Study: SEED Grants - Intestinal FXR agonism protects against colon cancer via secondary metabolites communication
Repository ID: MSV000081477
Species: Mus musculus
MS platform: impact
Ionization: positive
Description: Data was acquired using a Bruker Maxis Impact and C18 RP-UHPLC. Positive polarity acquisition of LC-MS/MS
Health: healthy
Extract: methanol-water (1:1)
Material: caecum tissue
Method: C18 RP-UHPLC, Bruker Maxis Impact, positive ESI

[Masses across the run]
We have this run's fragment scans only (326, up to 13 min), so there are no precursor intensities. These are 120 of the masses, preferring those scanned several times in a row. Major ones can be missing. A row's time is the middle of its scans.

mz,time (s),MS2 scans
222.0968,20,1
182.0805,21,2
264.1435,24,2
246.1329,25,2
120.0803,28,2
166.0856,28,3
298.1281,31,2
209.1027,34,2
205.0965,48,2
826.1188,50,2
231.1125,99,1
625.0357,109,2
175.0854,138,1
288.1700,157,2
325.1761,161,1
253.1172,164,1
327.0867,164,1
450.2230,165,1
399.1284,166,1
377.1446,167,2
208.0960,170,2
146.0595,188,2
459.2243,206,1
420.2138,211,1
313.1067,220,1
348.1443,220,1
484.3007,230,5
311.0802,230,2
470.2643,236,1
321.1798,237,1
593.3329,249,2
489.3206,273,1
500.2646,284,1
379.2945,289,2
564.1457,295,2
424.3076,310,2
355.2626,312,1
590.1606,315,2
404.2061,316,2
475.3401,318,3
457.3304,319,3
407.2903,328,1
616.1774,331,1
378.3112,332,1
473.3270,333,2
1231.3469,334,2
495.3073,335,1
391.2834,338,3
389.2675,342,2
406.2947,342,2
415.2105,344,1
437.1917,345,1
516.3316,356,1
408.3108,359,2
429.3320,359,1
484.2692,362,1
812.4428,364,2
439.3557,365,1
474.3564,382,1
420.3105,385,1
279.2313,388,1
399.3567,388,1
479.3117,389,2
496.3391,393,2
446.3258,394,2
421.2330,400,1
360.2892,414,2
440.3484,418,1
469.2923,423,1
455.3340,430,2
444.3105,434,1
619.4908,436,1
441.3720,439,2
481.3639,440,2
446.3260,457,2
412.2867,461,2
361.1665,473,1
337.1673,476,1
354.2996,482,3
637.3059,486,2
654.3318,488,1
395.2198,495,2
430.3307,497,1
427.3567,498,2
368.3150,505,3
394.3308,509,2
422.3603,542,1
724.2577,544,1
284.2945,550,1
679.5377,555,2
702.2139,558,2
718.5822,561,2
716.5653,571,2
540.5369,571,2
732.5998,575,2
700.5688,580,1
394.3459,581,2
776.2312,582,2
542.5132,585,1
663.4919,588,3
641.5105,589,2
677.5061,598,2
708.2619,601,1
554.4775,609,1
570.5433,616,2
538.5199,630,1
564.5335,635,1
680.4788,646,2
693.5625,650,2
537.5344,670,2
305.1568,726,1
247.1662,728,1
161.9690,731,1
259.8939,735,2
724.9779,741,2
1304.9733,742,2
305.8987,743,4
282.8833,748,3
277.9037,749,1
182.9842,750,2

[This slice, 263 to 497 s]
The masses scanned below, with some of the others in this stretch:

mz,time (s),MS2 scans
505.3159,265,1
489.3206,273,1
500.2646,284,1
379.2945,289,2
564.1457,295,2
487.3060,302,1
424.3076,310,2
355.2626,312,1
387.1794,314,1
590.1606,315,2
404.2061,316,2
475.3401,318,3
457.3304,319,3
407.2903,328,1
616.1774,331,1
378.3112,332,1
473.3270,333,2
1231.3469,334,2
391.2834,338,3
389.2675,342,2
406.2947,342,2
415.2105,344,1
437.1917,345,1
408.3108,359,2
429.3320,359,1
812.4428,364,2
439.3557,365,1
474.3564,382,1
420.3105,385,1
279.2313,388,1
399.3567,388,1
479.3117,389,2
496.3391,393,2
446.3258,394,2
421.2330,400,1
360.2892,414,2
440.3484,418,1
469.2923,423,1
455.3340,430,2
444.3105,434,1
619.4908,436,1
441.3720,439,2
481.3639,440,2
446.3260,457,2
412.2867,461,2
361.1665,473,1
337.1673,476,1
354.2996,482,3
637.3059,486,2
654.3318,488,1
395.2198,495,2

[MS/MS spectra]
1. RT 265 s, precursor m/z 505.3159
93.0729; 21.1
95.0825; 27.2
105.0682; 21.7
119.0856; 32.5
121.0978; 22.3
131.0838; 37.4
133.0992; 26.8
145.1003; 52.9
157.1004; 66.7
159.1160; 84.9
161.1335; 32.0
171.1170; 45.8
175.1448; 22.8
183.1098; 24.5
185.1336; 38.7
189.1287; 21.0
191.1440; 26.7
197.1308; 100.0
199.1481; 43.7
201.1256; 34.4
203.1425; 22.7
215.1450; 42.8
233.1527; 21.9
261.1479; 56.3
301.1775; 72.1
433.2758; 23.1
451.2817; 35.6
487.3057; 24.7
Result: Composition C29H45O7+; not identified further. Estimated probability 0.99.
Annotated peaks: 119.0856 = C9H11+ | 145.1003 = C11H13+ | 157.1004 = C12H13+ | 159.1160 = C12H15+ | 171.1170 = C13H15+ | 197.1308 = C15H17+ | 199.1481 = C15H19+ | 201.1256 = C14H17O+ | 203.1425 = C14H19O+ | 233.1527 = C15H21O2+ | 261.1479 = C16H21O3+ | 301.1775 = C19H25O3+ | 451.2817 = C29H39O4+
Ranked candidates for C29H44O7 [M+H]+: COC(=O)CCC(C)C1CCC2C3C(OC(C)=O)CC4CC(OC(C)=O)CCC4(C)C3CC(=O)C12C (0.05) | COC(=O)CCC(C)C1CCC2C3C(OC(C)=O)CC4C(OC(C)=O)C(=O)CCC4(C)C3CCC12C (0.04) | COC(=O)CCC(C)C1CCC2C3CCC4CC(OC(C)=O)CCC4(C)C3C(=O)C(OC(C)=O)C12C (0.04) | not listed (0.87)

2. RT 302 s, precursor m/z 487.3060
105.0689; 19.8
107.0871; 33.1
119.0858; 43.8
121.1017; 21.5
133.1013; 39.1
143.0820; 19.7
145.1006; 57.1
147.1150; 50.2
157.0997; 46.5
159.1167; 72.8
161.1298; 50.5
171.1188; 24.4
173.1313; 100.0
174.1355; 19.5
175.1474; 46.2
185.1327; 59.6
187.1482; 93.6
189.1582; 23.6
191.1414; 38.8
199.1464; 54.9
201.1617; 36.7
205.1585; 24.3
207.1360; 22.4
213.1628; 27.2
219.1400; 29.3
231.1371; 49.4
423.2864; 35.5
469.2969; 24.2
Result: Composition C29H43O6+; not identified further. Estimated probability 1.00.
Annotated peaks: 105.0689 = C8H9+ | 119.0858 = C9H11+ | 133.1013 = C10H13+ | 145.1006 = C11H13+ | 157.0997 = C12H13+ | 159.1167 = C12H15+ | 173.1313 = C13H17+ | 175.1474 = C13H19+ | 185.1327 = C14H17+ | 187.1482 = C14H19+ | 191.1414 = C13H19O+ | 199.1464 = C15H19+ | 205.1585 = C14H21O+ | 213.1628 = C16H21+ | 231.1371 = C15H19O2+ | 423.2864 = C28H39O3+

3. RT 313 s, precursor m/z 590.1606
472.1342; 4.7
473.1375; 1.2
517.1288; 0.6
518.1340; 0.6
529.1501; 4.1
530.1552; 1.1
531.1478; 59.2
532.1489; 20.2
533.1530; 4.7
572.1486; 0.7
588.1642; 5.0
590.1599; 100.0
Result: Not annotated.

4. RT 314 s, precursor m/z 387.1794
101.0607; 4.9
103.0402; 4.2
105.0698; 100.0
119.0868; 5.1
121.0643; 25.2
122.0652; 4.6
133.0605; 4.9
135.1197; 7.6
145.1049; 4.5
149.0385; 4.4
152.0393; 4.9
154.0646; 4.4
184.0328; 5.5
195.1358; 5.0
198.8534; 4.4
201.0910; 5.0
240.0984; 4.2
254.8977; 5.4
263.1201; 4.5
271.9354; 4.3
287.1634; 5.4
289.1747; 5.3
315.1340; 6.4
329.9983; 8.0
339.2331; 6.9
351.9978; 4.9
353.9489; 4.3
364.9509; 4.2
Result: Tentatively Cc1ccc(C2OC3COC(c4ccc(C)cc4)OC3C(C(O)CO)O2)cc1 or a related isomer (C22H26O6, [M+H]+). Estimated probability 0.50.
Annotated peaks: 105.0698 = C8H9+ | 121.0643 = C8H9O+ | 201.0910 = C13H13O2+ | 287.1634 = C18H23O3+
Ranked candidates for C22H26O6 [M+H]+: Cc1ccc(C2OC3COC(c4ccc(C)cc4)OC3C(C(O)CO)O2)cc1 (0.40) | Cc1cccc(C2OC3COC(c4cccc(C)c4)OC3C(C(O)CO)O2)c1 (0.11) | Cc1ccc(C2OC3COC(c4ccccc4C)OC3C(C(O)CO)O2)cc1 (0.07) | not listed (0.42)

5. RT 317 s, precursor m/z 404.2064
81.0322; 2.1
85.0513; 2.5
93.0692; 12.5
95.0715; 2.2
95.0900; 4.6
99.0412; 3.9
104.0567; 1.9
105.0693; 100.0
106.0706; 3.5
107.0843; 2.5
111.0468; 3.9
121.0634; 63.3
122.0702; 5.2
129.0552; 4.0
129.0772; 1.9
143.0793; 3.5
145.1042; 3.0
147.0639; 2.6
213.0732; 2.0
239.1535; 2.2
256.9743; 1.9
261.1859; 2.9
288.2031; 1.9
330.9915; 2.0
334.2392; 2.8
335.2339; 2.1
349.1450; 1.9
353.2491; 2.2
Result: Elutes with scan 4, and the two masses fit one molecule, C22H26O6, as [M+H]+ there and [M+NH4]+ here. The ion is then C22H30NO6+.
Annotated peaks: 93.0692 = C7H9+ | 105.0693 = C8H9+ | 121.0634 = C8H9O+

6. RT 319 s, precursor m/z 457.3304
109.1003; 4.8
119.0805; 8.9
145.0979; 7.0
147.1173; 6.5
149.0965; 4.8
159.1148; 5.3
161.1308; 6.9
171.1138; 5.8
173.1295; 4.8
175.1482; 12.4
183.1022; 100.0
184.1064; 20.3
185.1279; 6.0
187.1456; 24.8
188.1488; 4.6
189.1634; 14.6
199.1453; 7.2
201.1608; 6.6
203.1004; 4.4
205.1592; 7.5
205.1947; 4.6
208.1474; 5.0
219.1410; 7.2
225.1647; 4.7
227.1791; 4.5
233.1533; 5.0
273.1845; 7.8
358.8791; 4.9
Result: Best ion formula, uncertain: C29H45O4+.

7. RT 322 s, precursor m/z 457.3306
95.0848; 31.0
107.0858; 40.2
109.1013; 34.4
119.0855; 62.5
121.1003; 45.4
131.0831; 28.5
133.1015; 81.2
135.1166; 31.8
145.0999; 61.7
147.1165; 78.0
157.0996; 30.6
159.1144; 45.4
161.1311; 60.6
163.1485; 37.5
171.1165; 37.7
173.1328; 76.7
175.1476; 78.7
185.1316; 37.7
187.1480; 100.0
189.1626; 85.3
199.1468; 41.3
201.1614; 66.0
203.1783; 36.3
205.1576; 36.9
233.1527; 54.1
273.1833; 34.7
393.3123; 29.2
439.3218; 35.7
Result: C29H45O4+; most likely C29H44O4 as [M+H]+. No structure assigned. Estimated probability 0.82.
Annotated peaks: 95.0848 = C7H11+ | 107.0858 = C8H11+ | 109.1013 = C8H13+ | 119.0855 = C9H11+ | 121.1003 = C9H13+ | 133.1015 = C10H13+ | 135.1166 = C10H15+ | 145.0999 = C11H13+ | 147.1165 = C11H15+ | 157.0996 = C12H13+ | 161.1311 = C12H17+ | 171.1165 = C13H15+ | 175.1476 = C13H19+ | 185.1316 = C14H17+ | 187.1480 = C14H19+ | 189.1626 = C14H21+ | 199.1468 = C15H19+ | 203.1783 = C15H23+ | 205.1576 = C14H21O+ | 233.1527 = C15H21O2+ | 273.1833 = C18H25O2+ | 393.3123 = C28H41O+
Ranked candidates for C29H44O4 [M+H]+: 30-Norhederagenin, C=C1CCC2(C(=O)O)CCC3(C)C(=CCC4C5(C)CCC(O)C(C)(CO)C5CCC43C)C2C1 (0.09) | CC1CCCC2(C(=O)O)CCC3(C)C(=CCC4C5(C)CC(O)C(=O)C(C)(C)C5CCC43C)C12 (0.04) | not listed (0.87)

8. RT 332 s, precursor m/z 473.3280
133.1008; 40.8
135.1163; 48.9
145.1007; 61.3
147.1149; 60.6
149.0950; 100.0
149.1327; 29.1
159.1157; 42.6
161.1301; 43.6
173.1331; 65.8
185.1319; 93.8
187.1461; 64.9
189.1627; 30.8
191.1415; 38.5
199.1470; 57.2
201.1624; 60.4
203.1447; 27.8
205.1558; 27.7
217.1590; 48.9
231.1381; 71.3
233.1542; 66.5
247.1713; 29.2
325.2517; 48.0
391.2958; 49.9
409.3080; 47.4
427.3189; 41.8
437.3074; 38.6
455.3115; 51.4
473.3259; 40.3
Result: Low-mass fragments fit 159.1157 C12H15+, 145.1007 C11H13+, 135.1163 C10H15+, 133.1008 C10H13+.

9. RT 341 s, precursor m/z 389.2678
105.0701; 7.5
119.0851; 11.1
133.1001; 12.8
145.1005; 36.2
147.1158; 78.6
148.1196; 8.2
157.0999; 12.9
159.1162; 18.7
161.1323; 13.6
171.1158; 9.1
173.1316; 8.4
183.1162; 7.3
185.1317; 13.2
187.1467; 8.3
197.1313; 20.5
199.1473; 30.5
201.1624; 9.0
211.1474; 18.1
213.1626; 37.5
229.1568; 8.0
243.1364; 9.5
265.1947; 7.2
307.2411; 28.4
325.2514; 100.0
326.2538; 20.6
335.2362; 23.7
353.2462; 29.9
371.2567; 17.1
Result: Tentatively 3,12-Diketocholanic acid, CC(CCC(=O)O)C1CCC2C3CCC4CC(=O)CCC4(C)C3CC(=O)C12C (C24H36O4, [M+H]+). Estimated probability 0.69.
Annotated peaks: 105.0701 = C8H9+ | 119.0851 = C9H11+ | 133.1001 = C10H13+ | 145.1005 = C11H13+ | 147.1158 = C11H15+ | 157.0999 = C12H13+ | 159.1162 = C12H15+ | 161.1323 = C12H17+ | 171.1158 = C13H15+ | 173.1316 = C13H17+ | 183.1162 = C14H15+ | 185.1317 = C14H17+ | 187.1467 = C14H19+ | 197.1313 = C15H17+ | 199.1473 = C15H19+ | 201.1624 = C15H21+ | 211.1474 = C16H19+ | 213.1626 = C16H21+ | 229.1568 = C16H21O+ | 243.1364 = C16H19O2+ | 307.2411 = C23H31+ | 325.2514 = C23H33O+ | 335.2362 = C24H31O+ | 353.2462 = C24H33O2+ | 371.2567 = C24H35O3+
Ranked candidates for C24H36O4 [M+H]+: 3,12-Diketocholanic acid, CC(CCC(=O)O)C1CCC2C3CCC4CC(=O)CCC4(C)C3CC(=O)C12C (0.69) | 7,12-Dioxo-5beta-cholan-24-oic acid, CC(CCC(=O)O)C1CCC2C3C(=O)CC4CCCCC4(C)C3CC(=O)C12C (0.03) | not listed (0.28)

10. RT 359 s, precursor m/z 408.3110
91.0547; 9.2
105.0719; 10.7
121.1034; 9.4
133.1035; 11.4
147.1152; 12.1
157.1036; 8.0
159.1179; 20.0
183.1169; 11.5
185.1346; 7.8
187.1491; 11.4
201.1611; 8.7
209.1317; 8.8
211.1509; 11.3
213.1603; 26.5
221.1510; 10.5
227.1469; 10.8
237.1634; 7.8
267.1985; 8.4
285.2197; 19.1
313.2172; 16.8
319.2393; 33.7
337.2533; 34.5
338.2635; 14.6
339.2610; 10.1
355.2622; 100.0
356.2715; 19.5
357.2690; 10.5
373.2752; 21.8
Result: Best ion formula, uncertain: C24H42NO4+.

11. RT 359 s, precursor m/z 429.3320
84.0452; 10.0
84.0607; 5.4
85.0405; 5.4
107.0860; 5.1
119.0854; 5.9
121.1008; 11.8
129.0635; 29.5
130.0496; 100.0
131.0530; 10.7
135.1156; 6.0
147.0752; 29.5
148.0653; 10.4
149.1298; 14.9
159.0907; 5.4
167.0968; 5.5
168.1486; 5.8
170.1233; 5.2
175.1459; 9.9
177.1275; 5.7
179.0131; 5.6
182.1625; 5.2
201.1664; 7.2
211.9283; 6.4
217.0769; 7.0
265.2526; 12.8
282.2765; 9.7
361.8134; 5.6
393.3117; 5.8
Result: Composition C23H45N2O5+; not identified further. Estimated probability 0.92.
Annotated peaks: 107.0860 = C8H11+ | 119.0854 = C9H11+ | 121.1008 = C9H13+ | 130.0496 = C5H8NO3+ | 135.1156 = C10H15+ | 147.0752 = C5H11N2O3+ | 159.0907 = C10H11N2+ | 177.1275 = C12H17O+

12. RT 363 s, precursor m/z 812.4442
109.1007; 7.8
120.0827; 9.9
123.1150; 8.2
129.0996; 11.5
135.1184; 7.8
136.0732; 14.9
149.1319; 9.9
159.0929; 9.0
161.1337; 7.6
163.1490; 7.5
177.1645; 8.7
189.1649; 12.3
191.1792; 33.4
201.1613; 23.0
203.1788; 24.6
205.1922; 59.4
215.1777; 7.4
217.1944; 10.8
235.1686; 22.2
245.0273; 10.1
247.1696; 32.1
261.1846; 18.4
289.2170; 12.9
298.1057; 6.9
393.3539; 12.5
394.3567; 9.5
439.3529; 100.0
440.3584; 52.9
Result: Best ion formula, uncertain: C41H66NO15+. A better scan would help confirm this.

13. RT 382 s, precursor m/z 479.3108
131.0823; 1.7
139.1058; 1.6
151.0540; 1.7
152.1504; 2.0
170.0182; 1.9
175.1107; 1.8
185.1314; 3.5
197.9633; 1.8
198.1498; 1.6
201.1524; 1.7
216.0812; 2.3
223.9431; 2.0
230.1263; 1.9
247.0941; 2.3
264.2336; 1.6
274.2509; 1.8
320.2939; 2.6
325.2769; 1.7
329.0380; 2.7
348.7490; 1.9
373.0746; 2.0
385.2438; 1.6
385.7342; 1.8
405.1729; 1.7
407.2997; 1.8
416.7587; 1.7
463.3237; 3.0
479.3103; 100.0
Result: Best ion formula, uncertain: C29H44NaO4+. A better scan would help confirm this.

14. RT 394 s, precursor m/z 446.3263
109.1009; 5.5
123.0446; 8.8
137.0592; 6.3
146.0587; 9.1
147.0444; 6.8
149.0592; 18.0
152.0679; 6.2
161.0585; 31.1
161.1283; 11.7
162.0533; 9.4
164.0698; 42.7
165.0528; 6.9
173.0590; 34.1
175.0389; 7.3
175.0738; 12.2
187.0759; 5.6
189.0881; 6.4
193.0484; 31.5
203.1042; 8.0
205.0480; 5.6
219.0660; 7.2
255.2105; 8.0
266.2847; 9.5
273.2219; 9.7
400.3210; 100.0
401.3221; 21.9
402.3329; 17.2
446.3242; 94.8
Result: Composition C27H44NO4+; not identified further. Estimated probability 0.97.
Annotated peaks: 109.1009 = C8H13+ | 137.0592 = C8H9O2+ | 146.0587 = C9H8NO+ | 147.0444 = C9H7O2+ | 149.0592 = C9H9O2+ | 161.0585 = C10H9O2+ | 162.0533 = C9H8NO2+ | 164.0698 = C9H10NO2+ | 173.0590 = C11H9O2+ | 175.0389 = C10H7O3+ | 175.0738 = C11H11O2+ | 193.0484 = C10H9O4+ | 205.0480 = C11H9O4+ | 255.2105 = C19H27+ | 446.3242 = C27H44NO4+ (precursor)

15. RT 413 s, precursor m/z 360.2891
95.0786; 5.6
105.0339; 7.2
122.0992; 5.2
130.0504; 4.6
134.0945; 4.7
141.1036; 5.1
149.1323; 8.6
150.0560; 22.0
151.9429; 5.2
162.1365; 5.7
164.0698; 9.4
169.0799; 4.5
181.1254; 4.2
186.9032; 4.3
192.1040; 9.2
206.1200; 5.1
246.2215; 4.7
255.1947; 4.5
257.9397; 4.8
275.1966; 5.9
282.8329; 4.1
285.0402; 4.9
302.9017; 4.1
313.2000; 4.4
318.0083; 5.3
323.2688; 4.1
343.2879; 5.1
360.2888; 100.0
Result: Best ion formula, uncertain: C23H38NO2+.

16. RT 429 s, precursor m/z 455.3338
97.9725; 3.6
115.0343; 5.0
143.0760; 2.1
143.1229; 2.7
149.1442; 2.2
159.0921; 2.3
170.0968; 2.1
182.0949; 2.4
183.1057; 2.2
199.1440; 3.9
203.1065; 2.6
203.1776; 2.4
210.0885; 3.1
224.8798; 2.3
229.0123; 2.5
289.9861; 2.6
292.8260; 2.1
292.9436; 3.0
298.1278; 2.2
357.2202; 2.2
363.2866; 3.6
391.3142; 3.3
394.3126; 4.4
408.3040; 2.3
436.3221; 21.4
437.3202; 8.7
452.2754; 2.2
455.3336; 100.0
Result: Best ion formula, uncertain: C24H48NaO6+. A better scan would help confirm this.

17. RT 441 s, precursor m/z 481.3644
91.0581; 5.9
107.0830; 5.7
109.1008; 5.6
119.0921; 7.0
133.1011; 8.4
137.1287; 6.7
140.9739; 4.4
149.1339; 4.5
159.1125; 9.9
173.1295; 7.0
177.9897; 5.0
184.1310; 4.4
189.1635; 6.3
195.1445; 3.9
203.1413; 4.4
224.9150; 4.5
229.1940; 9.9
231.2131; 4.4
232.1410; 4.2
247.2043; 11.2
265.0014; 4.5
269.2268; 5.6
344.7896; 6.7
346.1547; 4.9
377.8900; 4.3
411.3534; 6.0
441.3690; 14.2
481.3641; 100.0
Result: Composition C30H50NaO3+; not identified further. A better scan would help confirm this.

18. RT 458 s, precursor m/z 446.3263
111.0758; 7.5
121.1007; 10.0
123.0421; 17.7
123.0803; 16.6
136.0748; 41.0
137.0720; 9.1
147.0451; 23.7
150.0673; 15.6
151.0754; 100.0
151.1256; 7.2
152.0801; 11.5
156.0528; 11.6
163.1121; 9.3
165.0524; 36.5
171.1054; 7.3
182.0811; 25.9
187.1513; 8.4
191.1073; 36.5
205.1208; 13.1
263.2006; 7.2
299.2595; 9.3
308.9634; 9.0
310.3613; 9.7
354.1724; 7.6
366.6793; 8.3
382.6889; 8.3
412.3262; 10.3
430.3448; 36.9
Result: Best ion formula, uncertain: C27H44NO4+. Estimated probability 0.90.
Annotated peaks: 121.1007 = C9H13+ | 123.0803 = C8H11O+ | 136.0748 = C8H10NO+ | 150.0673 = C9H10O2+• | 151.0754 = C9H11O2+ | 182.0811 = C9H12NO3+ | 205.1208 = C13H17O2+

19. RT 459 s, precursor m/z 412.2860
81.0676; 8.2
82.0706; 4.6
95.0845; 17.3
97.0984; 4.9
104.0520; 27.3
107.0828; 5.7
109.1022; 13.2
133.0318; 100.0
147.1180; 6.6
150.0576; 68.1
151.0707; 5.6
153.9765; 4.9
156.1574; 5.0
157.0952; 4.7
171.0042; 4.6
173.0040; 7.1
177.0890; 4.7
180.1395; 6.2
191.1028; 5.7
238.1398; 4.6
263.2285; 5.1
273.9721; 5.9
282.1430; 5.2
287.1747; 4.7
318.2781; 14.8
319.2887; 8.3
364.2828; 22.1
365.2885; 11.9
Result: A weak lead: FA 18:2 amide of methionine, C23H41NO3S, [M+H]+. Estimated probability 0.56.
Annotated peaks: 95.0845 = C7H11+ | 104.0520 = C4H10NS+ | 133.0318 = C5H9O2S+ | 150.0576 = C5H12NO2S+ | 318.2781 = C21H36NO+ | 364.2828 = C22H38NO3+

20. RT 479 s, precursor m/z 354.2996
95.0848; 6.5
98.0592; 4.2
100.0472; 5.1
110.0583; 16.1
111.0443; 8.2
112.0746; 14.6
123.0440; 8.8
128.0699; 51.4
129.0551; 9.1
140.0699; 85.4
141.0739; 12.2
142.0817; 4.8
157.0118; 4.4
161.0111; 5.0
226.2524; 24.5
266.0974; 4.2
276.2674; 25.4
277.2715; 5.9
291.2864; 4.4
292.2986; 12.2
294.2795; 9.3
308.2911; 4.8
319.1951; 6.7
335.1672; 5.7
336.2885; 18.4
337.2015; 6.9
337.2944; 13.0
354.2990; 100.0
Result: Composition C21H40NO3+; not identified further. Estimated probability 0.99.
Annotated peaks: 95.0848 = C7H11+ | 98.0592 = C5H8NO+ | 111.0443 = C6H7O2+ | 112.0746 = C6H10NO+ | 123.0440 = C7H7O2+ | 128.0699 = C6H10NO2+ | 140.0699 = C7H10NO2+ | 226.2524 = C15H32N+ | 276.2674 = C19H34N+ | 292.2986 = C20H38N+ | 336.2885 = C21H38NO2+ | 354.2990 = C21H40NO3+ (precursor)

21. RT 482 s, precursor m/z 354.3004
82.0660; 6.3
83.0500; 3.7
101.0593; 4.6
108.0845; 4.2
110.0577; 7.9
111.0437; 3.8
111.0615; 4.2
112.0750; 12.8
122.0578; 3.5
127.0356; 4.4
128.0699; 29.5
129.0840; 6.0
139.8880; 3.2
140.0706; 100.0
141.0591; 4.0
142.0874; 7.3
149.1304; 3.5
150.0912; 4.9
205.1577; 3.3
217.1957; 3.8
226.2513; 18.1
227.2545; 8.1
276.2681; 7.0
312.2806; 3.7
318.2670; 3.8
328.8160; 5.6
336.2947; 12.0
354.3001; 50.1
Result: Best ion formula, uncertain: C21H40NO3+. Estimated probability 0.55.
Annotated peaks: 101.0593 = C5H9O2+ | 112.0750 = C6H10NO+ | 128.0699 = C6H10NO2+ | 140.0706 = C7H10NO2+ | 150.0912 = C9H12NO+ | 226.2513 = C15H32N+ | 276.2681 = C19H34N+ | 354.3001 = C21H40NO3+ (precursor)

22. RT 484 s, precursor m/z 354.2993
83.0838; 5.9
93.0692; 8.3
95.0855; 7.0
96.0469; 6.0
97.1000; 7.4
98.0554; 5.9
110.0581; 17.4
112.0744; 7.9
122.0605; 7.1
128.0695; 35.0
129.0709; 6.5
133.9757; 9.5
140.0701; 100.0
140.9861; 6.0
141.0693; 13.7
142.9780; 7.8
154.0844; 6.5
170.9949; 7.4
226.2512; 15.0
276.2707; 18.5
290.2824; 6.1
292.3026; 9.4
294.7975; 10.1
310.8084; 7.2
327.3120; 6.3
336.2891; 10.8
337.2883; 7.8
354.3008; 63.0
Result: Composition C21H40NO3+; not identified further. A better scan would help confirm this. Estimated probability 0.91.
Annotated peaks: 93.0692 = C7H9+ | 95.0855 = C7H11+ | 97.1000 = C7H13+ | 112.0744 = C6H10NO+ | 128.0695 = C6H10NO2+ | 140.0701 = C7H10NO2+ | 141.0693 = C11H9+ | 226.2512 = C15H32N+ | 290.2824 = C20H36N+ | 336.2891 = C21H38NO2+ | 354.3008 = C21H40NO3+ (precursor)

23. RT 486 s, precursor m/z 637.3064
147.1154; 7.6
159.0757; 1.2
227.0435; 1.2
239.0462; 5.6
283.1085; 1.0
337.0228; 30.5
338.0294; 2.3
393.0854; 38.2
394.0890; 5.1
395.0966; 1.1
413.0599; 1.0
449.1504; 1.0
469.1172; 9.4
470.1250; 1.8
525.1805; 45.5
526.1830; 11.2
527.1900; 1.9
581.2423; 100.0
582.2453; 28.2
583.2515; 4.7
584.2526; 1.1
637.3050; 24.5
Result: Best ion formula, uncertain: C33H51O8P2+. Estimated probability 0.58.
Annotated peaks: 147.1154 = C11H15+ | 239.0462 = C11H12O4P+ | 337.0228 = C11H15O8P2+ | 393.0854 = C15H23O8P2+ | 469.1172 = C21H27O8P2+ | 581.2423 = C29H43O8P2+ | 637.3050 = C33H51O8P2+ (precursor)
Ranked candidates for C33H50O8P2 [M+H]+: CC(C)(C)c1ccc(OP2(=O)OCC3(CO2)COP(=O)(Oc2ccc(C(C)(C)C)cc2C(C)(C)C)OC3)c(C(C)(C)C)c1 (0.47) | not listed (0.53)

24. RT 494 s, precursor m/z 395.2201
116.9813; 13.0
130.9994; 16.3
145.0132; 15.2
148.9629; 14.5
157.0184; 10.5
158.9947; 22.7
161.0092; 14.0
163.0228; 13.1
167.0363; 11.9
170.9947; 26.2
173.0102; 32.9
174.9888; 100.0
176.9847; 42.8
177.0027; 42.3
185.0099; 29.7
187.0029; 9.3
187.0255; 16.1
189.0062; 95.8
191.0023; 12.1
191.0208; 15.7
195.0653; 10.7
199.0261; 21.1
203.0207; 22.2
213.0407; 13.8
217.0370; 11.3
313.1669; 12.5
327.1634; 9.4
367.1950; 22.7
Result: Low-mass fragments fit 145.0132 C5H5O5+.

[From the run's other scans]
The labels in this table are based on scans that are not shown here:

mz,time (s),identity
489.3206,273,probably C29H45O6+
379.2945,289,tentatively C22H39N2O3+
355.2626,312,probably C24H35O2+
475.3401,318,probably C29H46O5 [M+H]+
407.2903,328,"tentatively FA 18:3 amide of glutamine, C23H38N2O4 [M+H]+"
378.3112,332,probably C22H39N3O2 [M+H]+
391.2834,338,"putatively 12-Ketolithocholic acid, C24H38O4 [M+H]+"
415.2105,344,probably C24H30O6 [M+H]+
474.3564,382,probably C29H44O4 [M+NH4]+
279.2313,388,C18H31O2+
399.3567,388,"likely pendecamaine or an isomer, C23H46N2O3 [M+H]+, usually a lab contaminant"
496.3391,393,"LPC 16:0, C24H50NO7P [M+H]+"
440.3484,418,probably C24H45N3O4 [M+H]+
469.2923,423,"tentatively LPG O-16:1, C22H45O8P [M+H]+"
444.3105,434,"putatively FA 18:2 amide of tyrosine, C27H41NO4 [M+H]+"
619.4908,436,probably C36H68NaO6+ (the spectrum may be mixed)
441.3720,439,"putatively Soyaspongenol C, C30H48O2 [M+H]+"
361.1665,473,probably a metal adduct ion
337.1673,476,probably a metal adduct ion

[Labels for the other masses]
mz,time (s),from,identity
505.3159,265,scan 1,C29H45O7+
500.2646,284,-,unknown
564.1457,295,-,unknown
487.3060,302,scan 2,C29H43O6+
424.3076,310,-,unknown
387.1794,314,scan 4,"tentatively Cc1ccc(C2OC3COC(c4ccc(C)cc4)OC3C(C(O)CO)O2)cc1 or an isomer, C22H26O6 [M+H]+"
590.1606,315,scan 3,unknown
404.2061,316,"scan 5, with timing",probably [M+NH4]+ of the molecule that gives 387.1794 (C22H26O6)
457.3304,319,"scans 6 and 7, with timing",probably [M+H-H2O]+ of the molecule that gives 475.3401 (C29H46O5)
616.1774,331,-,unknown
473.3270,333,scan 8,unknown
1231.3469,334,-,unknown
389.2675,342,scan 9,"tentatively 3,12-Diketocholanic acid, C24H36O4 [M+H]+"
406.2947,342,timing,"probably [M+NH4]+ of the molecule that gives 389.2675 (tentatively 3,12-Diketocholanic acid)"
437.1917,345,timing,probably [M+Na]+ of the molecule that gives 415.2105 (C24H30O6)
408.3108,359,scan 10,tentatively C24H42NO4+
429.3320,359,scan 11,C23H45N2O5+
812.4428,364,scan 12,tentatively C41H66NO15+
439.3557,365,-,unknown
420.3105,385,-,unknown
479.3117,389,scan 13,tentatively C29H44NaO4+
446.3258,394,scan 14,C27H44NO4+
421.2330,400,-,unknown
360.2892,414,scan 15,tentatively C23H38NO2+
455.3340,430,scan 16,tentatively C24H48NaO6+
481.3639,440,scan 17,probably C30H50NaO3+
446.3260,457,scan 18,tentatively C27H44NO4+
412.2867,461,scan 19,"tentatively FA 18:2 amide of methionine, C23H41NO3S [M+H]+"
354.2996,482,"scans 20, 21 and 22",C21H40NO3+
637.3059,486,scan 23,tentatively C33H51O8P2+
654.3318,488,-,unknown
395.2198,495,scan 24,unknown

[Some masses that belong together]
- At 314 s, 2 masses probably come from one molecule, tentatively Cc1ccc(C2OC3COC(c4ccc(C)cc4)OC3C(C(O)CO)O2)cc1 or an isomer (C22H26O6): 387.1794 [M+H]+ and 404.2061 [M+NH4]+.
- At 318 s, 2 masses probably come from one molecule, C29H46O5: 475.3401 [M+H]+ and 457.3304 [M+H-H2O]+.
- At 342 s, 2 masses probably come from one molecule, tentatively 3,12-Diketocholanic acid (C24H36O4): 389.2675 [M+H]+ and 406.2947 [M+NH4]+.
- At 344 s, 2 masses probably come from one molecule, C24H30O6: 415.2105 [M+H]+ and 437.1917 [M+Na]+.